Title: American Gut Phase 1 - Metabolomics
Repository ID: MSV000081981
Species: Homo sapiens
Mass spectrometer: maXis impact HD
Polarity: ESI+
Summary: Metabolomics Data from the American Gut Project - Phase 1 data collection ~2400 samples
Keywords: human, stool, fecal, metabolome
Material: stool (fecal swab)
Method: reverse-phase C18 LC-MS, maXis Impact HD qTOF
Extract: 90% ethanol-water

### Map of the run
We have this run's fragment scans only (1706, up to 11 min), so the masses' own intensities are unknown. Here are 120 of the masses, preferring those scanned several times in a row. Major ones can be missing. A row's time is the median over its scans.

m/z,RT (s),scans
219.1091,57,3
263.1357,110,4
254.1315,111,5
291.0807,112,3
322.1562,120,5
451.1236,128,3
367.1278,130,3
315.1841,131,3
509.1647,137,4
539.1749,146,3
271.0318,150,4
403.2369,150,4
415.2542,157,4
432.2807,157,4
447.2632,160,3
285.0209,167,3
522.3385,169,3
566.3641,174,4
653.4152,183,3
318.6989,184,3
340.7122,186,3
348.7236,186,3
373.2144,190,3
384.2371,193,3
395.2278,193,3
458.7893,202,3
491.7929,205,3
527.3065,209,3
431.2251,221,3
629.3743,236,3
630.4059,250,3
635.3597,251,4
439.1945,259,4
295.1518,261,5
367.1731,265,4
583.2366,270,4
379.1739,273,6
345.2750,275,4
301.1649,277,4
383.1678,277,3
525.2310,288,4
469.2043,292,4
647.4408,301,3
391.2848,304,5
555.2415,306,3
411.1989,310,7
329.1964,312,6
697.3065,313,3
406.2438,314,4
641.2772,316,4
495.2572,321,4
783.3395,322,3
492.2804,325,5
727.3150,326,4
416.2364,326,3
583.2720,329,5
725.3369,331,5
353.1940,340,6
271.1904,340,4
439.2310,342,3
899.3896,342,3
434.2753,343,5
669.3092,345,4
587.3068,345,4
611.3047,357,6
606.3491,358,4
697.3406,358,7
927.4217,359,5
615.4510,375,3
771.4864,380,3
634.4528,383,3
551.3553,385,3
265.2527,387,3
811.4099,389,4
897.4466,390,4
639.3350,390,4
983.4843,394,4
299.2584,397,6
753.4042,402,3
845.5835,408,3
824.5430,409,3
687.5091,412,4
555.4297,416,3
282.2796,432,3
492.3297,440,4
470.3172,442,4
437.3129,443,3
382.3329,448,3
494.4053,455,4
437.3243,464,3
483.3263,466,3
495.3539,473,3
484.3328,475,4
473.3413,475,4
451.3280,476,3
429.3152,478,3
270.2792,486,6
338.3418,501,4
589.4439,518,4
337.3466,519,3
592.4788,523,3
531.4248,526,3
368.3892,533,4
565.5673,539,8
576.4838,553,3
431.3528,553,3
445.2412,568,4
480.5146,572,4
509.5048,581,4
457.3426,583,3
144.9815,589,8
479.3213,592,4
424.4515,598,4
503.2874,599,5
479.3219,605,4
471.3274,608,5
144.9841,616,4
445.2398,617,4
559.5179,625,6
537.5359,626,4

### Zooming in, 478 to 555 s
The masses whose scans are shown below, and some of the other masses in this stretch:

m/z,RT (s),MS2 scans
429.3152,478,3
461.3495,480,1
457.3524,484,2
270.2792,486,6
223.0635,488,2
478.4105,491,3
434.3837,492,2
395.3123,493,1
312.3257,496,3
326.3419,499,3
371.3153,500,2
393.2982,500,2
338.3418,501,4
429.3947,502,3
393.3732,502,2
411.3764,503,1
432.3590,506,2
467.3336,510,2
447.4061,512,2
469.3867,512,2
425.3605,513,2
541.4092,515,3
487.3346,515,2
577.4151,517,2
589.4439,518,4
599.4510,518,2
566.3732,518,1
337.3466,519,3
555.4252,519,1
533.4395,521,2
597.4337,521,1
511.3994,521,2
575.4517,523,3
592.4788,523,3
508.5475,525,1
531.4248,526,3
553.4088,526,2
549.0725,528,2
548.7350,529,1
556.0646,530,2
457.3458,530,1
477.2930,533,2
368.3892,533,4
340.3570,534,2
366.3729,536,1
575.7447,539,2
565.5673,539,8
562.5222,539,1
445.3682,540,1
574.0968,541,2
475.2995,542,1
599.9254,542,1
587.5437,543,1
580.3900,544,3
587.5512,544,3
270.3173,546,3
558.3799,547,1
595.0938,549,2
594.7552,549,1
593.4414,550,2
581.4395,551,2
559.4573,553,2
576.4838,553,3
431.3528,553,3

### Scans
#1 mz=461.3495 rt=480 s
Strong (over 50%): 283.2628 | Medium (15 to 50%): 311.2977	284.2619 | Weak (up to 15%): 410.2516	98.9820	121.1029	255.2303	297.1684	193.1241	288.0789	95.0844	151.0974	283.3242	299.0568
Ion formula probably C25H49O7+. This scan alone may not settle the call. (p = 0.74).
Peak formulas, by exact mass:
  m/z 95.0844 C7H11+
  m/z 255.2303 C16H31O2+
  m/z 283.2628 C18H35O2+

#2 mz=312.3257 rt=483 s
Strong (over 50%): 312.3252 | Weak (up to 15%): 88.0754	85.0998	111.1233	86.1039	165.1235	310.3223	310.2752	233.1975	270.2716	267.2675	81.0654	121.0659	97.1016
C20H42NO+; most likely C20H41NO as [M+H]+. No structure assigned.

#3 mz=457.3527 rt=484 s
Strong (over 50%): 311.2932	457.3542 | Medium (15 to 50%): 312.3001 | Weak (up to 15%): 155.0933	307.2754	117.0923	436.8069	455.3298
Ion formula probably C26H49O6+. This scan alone may not settle the call. (p = 0.88).
Peak formulas, by exact mass:
  m/z 311.2932 C20H39O2+
  m/z 457.3542 C26H49O6+ (precursor)

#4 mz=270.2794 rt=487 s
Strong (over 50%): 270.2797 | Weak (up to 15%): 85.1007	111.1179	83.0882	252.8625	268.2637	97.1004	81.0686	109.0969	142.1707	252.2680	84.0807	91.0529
C17H36NO+; most likely C17H35NO as [M+H]+. No structure assigned.

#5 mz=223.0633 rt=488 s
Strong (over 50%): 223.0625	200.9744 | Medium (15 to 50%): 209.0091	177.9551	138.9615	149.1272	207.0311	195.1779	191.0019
Reads as siloxane background ion. This scan alone may not settle the call. (p = 0.93)

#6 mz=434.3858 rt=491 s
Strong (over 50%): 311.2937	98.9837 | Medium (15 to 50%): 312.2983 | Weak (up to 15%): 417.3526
Ion formula C24H52NO5+; adduct and structure open. Some main peaks are unassigned, so the spectrum may be mixed.

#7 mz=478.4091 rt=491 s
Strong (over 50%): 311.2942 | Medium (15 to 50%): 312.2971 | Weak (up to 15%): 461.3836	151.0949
Ion formula C26H56NO6+; adduct and structure open. Some main peaks are unassigned, so the spectrum may be mixed.

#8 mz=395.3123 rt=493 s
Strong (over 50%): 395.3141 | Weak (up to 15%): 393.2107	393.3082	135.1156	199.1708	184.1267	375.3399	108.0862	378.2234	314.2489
Ion formula probably C22H44NaO4+. Another ion of the same compound would help confirm this.

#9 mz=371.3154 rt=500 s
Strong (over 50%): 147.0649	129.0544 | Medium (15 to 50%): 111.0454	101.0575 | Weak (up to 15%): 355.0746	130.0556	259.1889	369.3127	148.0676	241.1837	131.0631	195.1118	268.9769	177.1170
Likely Di(2-ethylhexyl) adipate, CCCCC(CC)COC(=O)CCCCC(=O)OCC(CC)CCCC (C22H42O4, [M+H]+). (p = 0.83). Likely class: Fatty Acyls.
Chance of each structure for C22H42O4 [M+H]+:
  83% Di(2-ethylhexyl) adipate, CCCCC(CC)COC(=O)CCCCC(=O)OCC(CC)CCCC
  17% not listed
Peak formulas, by exact mass:
  m/z 129.0544 C6H9O3+
  m/z 147.0649 C6H11O4+
  m/z 259.1889 C14H27O4+ (*OC(=O)CCCCC(=O)OCC(CC)CCCC)

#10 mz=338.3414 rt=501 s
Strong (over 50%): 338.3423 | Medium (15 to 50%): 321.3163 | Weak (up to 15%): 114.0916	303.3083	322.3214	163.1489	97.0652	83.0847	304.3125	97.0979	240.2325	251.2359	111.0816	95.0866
Probably FA 22:1 amide, C22H43NO, as [M+H]+. (p = 0.90).
Peak formulas, by exact mass:
  m/z 83.0847 C6H11+
  m/z 97.0652 C6H9O+
  m/z 114.0916 C6H12NO+
  m/z 240.2325 C15H30NO+ (C7H14 lost)
  m/z 251.2359 C17H31O+ (C5H13N lost)
  m/z 321.3163 C22H41O+ (NH3 lost)
  m/z 338.3423 C22H44NO+ (precursor)

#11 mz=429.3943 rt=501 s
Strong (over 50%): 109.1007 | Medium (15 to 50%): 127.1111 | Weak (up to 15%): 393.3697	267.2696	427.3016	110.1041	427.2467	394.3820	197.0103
Ion formula C26H53O4+; adduct and structure open. This scan alone may not settle the call. (p = 0.91).
Peak formulas, by exact mass:
  m/z 109.1007 C8H13+
  m/z 127.1111 C8H15O+
  m/z 393.3697 C26H49O2+ (2 H2O lost)

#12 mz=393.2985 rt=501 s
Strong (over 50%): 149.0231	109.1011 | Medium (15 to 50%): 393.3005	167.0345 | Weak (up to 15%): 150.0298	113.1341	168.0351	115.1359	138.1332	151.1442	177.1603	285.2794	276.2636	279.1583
Elutes with scan 9, and together they fit one molecule, C22H42O4, as [M+H]+ there and [M+Na]+ here. Going by this scan only: Ion formula probably C24H41O4+. This scan alone may not settle the call. (p = 0.70).
Chance of each structure for C24H40O4 [M+H]+:
  23% Muqubilin, CC(=CCCC1(C)CCC(C(C)C(=O)O)OO1)CCC1=C(C)CCCC1(C)C
  10% C=C1CCCC2C1(C)CCC(C)C2(C)CCC1(C)CCC(C(C)C(=O)O)OO1
  3% diacarperoxide D, CC1=C(CCC2(C)CCC(C(C)C(=O)O)OO2)C2(C)CCCC(C)(C)C2CC1
  64% not listed
Peak formulas, by exact mass:
  m/z 109.1011 C8H13+
  m/z 149.0231 C8H5O3+
  m/z 167.0345 C8H7O4+
  m/z 279.1583 C16H23O4+
  m/z 285.2794 C18H37O2+
  m/z 393.3005 C24H41O4+ (precursor)

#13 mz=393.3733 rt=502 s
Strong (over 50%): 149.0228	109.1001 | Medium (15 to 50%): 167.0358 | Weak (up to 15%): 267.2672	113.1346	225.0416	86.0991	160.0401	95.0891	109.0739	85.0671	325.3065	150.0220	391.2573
Ion formula probably C26H49O2+. This scan alone may not settle the call.

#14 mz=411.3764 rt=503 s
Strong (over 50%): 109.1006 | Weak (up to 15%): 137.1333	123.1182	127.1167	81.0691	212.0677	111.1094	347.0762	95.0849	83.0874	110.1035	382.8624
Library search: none. No formula scored well. Low-mass fragments fit 109.1006 C8H13+, 81.0691 C6H9+.

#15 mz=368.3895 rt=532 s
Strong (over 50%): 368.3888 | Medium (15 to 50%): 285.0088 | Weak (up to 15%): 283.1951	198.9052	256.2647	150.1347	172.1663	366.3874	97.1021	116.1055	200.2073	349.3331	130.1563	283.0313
Ion formula probably C24H50NO+. This scan alone may not settle the call.

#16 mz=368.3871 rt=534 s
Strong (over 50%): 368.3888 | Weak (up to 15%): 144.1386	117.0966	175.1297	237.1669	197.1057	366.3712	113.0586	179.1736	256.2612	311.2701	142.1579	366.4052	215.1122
Ion formula C24H50NO+; adduct and structure open. This scan alone may not settle the call.

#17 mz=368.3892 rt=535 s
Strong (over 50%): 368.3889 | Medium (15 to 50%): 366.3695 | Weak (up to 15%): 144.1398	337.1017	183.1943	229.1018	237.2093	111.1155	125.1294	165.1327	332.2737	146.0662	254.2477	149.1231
Ion formula probably C24H50NO+. This scan alone may not settle the call.

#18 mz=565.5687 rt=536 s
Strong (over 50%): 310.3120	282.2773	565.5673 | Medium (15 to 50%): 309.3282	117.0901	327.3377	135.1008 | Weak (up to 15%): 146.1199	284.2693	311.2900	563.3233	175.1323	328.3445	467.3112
Ion formula probably C36H73N2O2+. This scan alone may not settle the call.

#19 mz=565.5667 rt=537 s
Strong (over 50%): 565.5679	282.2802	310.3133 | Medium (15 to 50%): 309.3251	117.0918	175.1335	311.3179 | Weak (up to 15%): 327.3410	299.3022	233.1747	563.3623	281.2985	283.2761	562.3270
Ion formula probably C36H73N2O2+. This scan alone may not settle the call.

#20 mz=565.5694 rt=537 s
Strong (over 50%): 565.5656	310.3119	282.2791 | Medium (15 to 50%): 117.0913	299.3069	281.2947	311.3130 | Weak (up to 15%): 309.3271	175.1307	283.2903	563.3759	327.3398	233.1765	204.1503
Ion formula probably C36H73N2O2+. This scan alone may not settle the call. (p = 0.80).
Chance of each structure for C36H72N2O2 [M+H]+:
  15% N-[2-(hexadecanoylamino)ethyl]octadecanamide, CCCCCCCCCCCCCCCCCC(=O)NCCNC(=O)CCCCCCCCCCCCCCC
  12% N-[4-(hexadecanoylamino)butyl]hexadecanamide, CCCCCCCCCCCCCCCC(=O)NCCCCNC(=O)CCCCCCCCCCCCCCC
  73% not listed
Peak formulas, by exact mass:
  m/z 117.0913 C6H13O2+
  m/z 281.2947 C18H37N2+
  m/z 282.2791 C18H36NO+
  m/z 299.3069 C18H39N2O+
  m/z 309.3271 C20H41N2+
  m/z 565.5656 C36H73N2O2+ (precursor)

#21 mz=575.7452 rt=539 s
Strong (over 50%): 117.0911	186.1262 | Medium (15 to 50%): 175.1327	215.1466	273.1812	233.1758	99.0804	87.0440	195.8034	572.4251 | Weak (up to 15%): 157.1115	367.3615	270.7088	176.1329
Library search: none. No formula scored well. Low-mass fragments fit 117.0911 C6H13O2+, 87.0440 C4H7O2+.

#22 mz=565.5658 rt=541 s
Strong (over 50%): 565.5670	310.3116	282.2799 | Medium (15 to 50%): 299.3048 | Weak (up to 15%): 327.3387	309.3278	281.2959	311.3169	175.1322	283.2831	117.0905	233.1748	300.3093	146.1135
Likely N-[2-(hexadecanoylamino)ethyl]octadecanamide, CCCCCCCCCCCCCCCCCC(=O)NCCNC(=O)CCCCCCCCCCCCCCC or a close isomer (C36H72N2O2, [M+H]+). (p = 0.72).
Peak formulas, by exact mass:
  m/z 117.0905 C6H13O2+
  m/z 281.2959 C18H37N2+
  m/z 282.2799 C18H36NO+
  m/z 299.3048 C18H39N2O+
  m/z 310.3116 C20H40NO+
  m/z 565.5670 C36H73N2O2+ (precursor)

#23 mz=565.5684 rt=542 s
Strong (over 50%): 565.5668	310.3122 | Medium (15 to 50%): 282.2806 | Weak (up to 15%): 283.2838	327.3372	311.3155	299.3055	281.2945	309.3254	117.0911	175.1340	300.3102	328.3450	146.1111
Ion formula probably C36H73N2O2+. This scan alone may not settle the call.

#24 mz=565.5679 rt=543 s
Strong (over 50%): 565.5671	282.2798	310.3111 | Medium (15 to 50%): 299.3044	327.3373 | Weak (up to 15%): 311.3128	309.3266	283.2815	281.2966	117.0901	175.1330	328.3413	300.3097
Likely N-[2-(hexadecanoylamino)ethyl]octadecanamide, CCCCCCCCCCCCCCCCCC(=O)NCCNC(=O)CCCCCCCCCCCCCCC or a close isomer (C36H72N2O2, [M+H]+). (p = 0.73). Likely class: Fatty Acyls.
Peak formulas, by exact mass:
  m/z 117.0901 C6H13O2+
  m/z 282.2798 C18H36NO+
  m/z 299.3044 C18H39N2O+
  m/z 309.3266 C20H41N2+
  m/z 310.3111 C20H40NO+
  m/z 327.3373 C20H43N2O+
  m/z 565.5671 C36H73N2O2+ (precursor)

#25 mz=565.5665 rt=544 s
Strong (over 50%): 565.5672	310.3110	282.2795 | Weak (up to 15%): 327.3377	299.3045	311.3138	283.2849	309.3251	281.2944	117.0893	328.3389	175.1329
Likely N-[2-(hexadecanoylamino)ethyl]octadecanamide, CCCCCCCCCCCCCCCCCC(=O)NCCNC(=O)CCCCCCCCCCCCCCC or a close isomer (C36H72N2O2, [M+H]+). (p = 0.73). Likely class: Fatty Acyls.
Peak formulas, by exact mass:
  m/z 281.2944 C18H37N2+
  m/z 282.2795 C18H36NO+
  m/z 299.3045 C18H39N2O+
  m/z 309.3251 C20H41N2+
  m/z 310.3110 C20H40NO+
  m/z 327.3377 C20H43N2O+
  m/z 565.5672 C36H73N2O2+ (precursor)

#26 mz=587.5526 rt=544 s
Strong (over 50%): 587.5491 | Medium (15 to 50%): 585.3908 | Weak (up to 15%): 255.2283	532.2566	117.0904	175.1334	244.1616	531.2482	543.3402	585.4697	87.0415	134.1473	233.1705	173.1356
Ion formula probably C36H72N2NaO2+. Another ion of the same compound would help confirm this.

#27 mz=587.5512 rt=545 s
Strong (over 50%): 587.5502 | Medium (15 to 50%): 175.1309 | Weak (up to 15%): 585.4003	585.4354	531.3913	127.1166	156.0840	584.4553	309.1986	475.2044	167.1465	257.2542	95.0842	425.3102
Ion formula probably C36H72N2NaO2+. Another ion of the same compound would help confirm this.

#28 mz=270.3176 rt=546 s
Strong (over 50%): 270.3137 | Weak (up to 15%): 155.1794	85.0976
Ion formula probably C18H40N+. (p = 0.80).
Peak formulas, by exact mass:
  m/z 155.1794 C11H23+
  m/z 270.3137 C18H40N+ (precursor)

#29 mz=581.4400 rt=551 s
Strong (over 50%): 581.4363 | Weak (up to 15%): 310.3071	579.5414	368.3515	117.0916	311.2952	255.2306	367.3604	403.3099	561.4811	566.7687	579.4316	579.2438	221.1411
Ion formula probably C32H62NaO7+. Another ion of the same compound would help confirm this.

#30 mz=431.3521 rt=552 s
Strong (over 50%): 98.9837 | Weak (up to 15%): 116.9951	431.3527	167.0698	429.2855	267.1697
Ion formula probably C28H47O3+. This scan alone may not settle the call. Some main peaks are unassigned, so the spectrum may be mixed.

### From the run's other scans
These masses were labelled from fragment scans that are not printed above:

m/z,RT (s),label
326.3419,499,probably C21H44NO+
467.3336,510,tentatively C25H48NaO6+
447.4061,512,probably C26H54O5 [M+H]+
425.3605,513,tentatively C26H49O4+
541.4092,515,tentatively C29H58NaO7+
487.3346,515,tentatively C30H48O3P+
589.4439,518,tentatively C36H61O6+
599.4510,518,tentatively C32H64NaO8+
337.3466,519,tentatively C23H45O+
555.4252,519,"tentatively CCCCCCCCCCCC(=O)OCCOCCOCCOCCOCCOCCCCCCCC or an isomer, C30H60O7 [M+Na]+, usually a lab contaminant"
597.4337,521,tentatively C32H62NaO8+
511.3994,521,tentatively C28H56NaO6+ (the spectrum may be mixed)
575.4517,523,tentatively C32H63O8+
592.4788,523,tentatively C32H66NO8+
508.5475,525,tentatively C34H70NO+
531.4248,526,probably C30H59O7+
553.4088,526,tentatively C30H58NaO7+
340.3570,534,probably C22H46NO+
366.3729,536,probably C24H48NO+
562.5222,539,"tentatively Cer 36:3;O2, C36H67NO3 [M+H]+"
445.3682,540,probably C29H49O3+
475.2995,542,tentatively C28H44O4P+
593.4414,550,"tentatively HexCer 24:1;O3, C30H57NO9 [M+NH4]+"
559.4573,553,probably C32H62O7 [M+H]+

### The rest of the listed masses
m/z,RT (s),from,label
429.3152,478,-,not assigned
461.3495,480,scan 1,tentatively C25H49O7+
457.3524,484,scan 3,tentatively C26H49O6+
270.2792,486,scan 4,probably C17H35NO [M+H]+
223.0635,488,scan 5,probably a siloxane background ion
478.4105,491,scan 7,probably C26H56NO6+ (the spectrum may be mixed)
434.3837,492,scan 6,probably C24H52NO5+ (the spectrum may be mixed)
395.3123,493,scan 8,tentatively C22H44NaO4+
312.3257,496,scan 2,probably C20H41NO [M+H]+
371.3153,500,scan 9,"likely Di(2-ethylhexyl) adipate, C22H42O4 [M+H]+, usually a lab contaminant"
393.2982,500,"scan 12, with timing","tentatively C24H41O4+, though it may just be [M+Na]+ of the molecule that gives 371.3153 (likely Di(2-ethylhexyl) adipate), usually a lab contaminant"
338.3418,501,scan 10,"likely FA 22:1 amide, C22H43NO [M+H]+, usually a lab contaminant"
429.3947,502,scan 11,probably C26H53O4+
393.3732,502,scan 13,tentatively C26H49O2+
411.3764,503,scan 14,not assigned
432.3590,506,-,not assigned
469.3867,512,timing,probably [M+Na]+ of the molecule that gives 447.4061 (C26H54O5)
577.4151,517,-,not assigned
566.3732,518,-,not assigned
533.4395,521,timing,"probably [M+H]+ of the molecule that gives 555.4252 (tentatively CCCCCCCCCCCC(=O)OCCOCCOCCOCCOCCOCCCCCCCC or an isomer), usually a lab contaminant"
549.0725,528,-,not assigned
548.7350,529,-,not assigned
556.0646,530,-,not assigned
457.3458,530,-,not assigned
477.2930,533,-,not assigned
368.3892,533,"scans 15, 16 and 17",tentatively C24H50NO+
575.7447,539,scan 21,not assigned
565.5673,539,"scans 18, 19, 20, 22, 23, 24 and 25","likely N-[2-(hexadecanoylamino)ethyl]octadecanamide or an isomer, C36H72N2O2 [M+H]+, usually a lab contaminant"
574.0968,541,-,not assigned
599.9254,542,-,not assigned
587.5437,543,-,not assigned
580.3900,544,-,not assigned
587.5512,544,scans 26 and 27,tentatively C36H72N2NaO2+
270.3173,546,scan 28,tentatively C18H40N+
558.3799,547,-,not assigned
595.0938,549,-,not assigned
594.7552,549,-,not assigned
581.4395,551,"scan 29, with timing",probably [M+Na]+ of the molecule that gives 559.4573 (C32H62O7)
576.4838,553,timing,probably [M+NH4]+ of the molecule that gives 559.4573 (C32H62O7)
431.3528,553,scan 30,tentatively C28H47O3+ (the spectrum may be mixed)

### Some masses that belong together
- At 512 s, 2 masses probably come from one molecule, C26H54O5: 447.4061 [M+H]+ and 469.3867 [M+Na]+.
- At 519 s, 2 masses probably come from one molecule, tentatively CCCCCCCCCCCC(=O)OCCOCCOCCOCCOCCOCCCCCCCC or an isomer (C30H60O7), usually a lab contaminant: 555.4252 [M+Na]+ and 533.4395 [M+H]+.
- At 553 s, 3 masses probably come from one molecule, C32H62O7: 559.4573 [M+H]+, 581.4395 [M+Na]+ and 576.4838 [M+NH4]+.